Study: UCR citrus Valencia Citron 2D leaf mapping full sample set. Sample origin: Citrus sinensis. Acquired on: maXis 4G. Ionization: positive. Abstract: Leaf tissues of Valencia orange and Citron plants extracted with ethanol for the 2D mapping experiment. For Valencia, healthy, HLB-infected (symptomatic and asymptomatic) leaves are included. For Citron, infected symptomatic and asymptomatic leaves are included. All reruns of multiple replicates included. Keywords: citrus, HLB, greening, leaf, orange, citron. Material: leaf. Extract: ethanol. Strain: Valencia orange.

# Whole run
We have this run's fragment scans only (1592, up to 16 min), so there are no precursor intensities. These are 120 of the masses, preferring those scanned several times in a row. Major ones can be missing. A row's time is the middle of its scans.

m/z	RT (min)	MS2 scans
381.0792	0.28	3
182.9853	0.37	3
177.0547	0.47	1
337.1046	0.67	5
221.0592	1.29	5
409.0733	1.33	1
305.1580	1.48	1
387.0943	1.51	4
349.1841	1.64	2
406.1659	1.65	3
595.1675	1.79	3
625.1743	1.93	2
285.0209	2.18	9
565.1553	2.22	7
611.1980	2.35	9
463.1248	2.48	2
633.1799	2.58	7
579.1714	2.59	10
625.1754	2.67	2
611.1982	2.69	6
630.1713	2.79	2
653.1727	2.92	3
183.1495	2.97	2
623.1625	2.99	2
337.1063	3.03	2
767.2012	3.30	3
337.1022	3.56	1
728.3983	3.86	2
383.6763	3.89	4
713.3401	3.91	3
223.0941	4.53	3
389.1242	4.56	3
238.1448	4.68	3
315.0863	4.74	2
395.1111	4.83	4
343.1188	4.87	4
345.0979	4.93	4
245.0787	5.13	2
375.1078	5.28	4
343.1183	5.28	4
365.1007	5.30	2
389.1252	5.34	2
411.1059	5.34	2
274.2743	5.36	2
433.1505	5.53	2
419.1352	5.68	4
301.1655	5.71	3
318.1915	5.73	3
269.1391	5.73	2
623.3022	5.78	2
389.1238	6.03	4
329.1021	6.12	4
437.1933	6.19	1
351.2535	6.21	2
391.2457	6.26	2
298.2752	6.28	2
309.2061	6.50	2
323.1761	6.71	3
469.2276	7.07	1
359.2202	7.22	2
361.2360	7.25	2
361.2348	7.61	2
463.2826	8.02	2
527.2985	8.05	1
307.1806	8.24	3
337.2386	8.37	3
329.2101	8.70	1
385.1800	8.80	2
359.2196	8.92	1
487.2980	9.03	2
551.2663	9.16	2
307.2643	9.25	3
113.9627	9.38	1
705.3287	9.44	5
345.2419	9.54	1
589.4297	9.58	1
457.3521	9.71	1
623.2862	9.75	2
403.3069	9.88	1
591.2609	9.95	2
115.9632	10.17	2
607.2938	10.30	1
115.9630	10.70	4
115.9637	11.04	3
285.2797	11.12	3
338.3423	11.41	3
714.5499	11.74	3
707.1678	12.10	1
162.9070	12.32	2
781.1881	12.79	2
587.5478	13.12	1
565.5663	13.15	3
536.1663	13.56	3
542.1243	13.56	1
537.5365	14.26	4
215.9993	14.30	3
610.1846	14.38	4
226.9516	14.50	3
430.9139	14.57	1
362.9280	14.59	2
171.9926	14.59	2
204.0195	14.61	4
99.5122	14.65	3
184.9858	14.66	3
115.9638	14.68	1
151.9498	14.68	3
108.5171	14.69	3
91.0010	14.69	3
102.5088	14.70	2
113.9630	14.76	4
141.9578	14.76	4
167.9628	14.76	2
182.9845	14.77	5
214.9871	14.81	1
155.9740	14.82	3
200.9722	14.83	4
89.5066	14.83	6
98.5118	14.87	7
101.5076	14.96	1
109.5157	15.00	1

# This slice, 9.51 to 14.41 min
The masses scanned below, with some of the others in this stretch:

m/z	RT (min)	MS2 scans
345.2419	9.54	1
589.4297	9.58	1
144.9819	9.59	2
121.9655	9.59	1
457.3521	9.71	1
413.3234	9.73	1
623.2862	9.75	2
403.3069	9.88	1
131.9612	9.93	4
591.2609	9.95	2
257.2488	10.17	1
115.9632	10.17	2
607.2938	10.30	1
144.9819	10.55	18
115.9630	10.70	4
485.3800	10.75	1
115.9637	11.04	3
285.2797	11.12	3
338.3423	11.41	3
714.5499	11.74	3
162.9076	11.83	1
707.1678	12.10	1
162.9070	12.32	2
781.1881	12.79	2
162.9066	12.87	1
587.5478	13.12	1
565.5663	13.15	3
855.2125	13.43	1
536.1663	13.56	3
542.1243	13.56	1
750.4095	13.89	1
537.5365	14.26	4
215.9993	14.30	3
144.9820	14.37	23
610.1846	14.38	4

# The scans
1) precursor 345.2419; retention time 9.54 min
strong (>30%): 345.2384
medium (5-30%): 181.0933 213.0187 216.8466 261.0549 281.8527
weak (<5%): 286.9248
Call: Tentative composition C20H34NaO3+. This ion alone may not settle the call.

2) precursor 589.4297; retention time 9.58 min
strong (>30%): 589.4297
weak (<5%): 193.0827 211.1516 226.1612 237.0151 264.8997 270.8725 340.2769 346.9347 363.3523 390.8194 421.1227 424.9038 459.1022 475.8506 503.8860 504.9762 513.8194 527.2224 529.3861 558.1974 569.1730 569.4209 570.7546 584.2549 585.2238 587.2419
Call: Ion formula C30H62NaO9+; adduct and structure open. This ion alone may not settle the call.

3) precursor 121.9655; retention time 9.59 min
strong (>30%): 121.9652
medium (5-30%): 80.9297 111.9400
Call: Likely inorganic or metal-containing ion. Estimated probability 0.80.

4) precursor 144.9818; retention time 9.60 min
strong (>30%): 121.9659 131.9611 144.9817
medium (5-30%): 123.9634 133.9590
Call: Likely inorganic or metal-containing ion. Estimated probability 0.80.

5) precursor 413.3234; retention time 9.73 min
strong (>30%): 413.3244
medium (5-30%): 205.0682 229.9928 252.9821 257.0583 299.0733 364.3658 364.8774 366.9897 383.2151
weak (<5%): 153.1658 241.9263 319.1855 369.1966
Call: Ion formula C22H46NaO5+; adduct and structure open. This ion alone may not settle the call.

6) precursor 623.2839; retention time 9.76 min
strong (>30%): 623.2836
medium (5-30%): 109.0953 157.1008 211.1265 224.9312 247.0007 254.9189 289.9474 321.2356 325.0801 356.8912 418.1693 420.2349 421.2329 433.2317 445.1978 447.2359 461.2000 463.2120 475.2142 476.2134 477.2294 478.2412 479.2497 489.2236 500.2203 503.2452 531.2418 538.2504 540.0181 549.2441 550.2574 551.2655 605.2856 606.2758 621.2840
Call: Tentative composition C36H39N4O6+. This scan alone may not settle the call. Estimated probability 0.74.

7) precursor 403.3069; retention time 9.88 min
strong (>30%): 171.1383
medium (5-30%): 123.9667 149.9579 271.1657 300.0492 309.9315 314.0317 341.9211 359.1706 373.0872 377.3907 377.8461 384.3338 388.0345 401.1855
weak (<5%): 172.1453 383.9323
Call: Tentatively Triethylene glycol bis(2-ethylhexanoate), CCCCC(CC)C(=O)OCCOCCOCCOC(=O)C(CC)CCCC or a related isomer (C22H42O6, [M+H]+). Estimated probability 0.51.
Ranked candidates for C22H42O6 [M+H]+:
  Triethylene glycol bis(2-ethylhexanoate), CCCCC(CC)C(=O)OCCOCCOCCOC(=O)C(CC)CCCC: 16%
  something else: 84%

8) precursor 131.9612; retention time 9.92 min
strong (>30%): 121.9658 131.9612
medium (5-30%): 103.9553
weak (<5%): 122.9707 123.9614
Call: Likely inorganic or metal-containing ion. Estimated probability 0.80.

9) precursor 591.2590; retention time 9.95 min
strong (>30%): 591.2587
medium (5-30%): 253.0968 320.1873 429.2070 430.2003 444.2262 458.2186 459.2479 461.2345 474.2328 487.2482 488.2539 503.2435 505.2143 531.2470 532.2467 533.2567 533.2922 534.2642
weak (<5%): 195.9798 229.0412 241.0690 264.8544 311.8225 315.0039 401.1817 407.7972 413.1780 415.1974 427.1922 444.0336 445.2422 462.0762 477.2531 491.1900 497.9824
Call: Tentative composition C32H40NaO9+. This scan alone may not settle the call. Estimated probability 0.72.

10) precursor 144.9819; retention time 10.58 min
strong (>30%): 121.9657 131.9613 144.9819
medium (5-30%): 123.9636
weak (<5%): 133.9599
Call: Likely inorganic or metal-containing ion. Estimated probability 0.80.

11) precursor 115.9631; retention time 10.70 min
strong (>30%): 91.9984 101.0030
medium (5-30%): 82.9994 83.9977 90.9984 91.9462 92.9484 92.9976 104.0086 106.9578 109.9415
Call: Likely inorganic or metal-containing ion. This scan alone may not settle the call. Estimated probability 0.55.

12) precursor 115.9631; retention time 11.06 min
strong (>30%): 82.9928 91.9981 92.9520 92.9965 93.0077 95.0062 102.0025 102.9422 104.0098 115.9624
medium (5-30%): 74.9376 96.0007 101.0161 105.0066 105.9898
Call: Likely inorganic or metal-containing ion. This scan alone may not settle the call. Estimated probability 0.59.

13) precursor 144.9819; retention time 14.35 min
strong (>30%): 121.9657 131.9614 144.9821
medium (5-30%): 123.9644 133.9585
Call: Likely inorganic or metal-containing ion. Estimated probability 0.80.

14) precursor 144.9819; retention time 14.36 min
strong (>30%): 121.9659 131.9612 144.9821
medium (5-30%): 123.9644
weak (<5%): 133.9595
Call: Likely inorganic or metal-containing ion. Estimated probability 0.80.

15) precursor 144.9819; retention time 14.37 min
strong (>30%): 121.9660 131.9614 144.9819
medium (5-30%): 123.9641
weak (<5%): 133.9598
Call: Likely inorganic or metal-containing ion. Estimated probability 0.80.

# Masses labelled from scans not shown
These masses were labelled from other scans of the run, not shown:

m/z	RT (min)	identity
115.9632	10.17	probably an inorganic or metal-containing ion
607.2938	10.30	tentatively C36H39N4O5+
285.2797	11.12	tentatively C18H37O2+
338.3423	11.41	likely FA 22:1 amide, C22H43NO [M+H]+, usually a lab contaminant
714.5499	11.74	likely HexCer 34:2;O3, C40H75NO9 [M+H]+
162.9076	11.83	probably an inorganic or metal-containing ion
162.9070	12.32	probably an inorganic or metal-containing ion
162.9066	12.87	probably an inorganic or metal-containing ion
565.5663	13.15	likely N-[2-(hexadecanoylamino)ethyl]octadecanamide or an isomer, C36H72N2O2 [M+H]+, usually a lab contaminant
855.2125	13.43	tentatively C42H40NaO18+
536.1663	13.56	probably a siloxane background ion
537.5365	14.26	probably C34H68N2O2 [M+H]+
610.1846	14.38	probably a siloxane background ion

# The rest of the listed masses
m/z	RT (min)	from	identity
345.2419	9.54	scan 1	tentatively C20H34NaO3+
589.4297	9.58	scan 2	probably C30H62NaO9+
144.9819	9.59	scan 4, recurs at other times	probably an inorganic or metal-containing ion (perhaps background, or a peak's tail)
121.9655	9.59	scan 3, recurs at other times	probably an inorganic or metal-containing ion (perhaps background, or a peak's tail)
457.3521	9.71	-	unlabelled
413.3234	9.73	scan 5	probably C22H46NaO5+
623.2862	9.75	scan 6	tentatively C36H39N4O6+
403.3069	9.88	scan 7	tentatively Triethylene glycol bis(2-ethylhexanoate) or an isomer, C22H42O6 [M+H]+, usually a lab contaminant
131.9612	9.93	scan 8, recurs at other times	probably an inorganic or metal-containing ion (perhaps background, or a peak's tail)
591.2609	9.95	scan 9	tentatively C32H40NaO9+
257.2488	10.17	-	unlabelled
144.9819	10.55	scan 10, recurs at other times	probably an inorganic or metal-containing ion (perhaps background, or a peak's tail)
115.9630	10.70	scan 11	probably an inorganic or metal-containing ion
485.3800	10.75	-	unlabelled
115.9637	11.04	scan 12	probably an inorganic or metal-containing ion
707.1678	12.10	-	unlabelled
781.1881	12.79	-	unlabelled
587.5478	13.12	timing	probably [M+Na]+ of the molecule that gives 565.5663 (likely N-[2-(hexadecanoylamino)ethyl]octadecanamide or an isomer), usually a lab contaminant
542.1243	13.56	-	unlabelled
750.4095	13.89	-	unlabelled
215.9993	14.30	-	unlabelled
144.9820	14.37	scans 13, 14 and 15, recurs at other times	probably an inorganic or metal-containing ion (perhaps background, or a peak's tail)

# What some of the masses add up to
- At 13.15 min, 2 masses probably come from one molecule, likely N-[2-(hexadecanoylamino)ethyl]octadecanamide or an isomer (C36H72N2O2), usually a lab contaminant: 565.5663 [M+H]+ and 587.5478 [M+Na]+.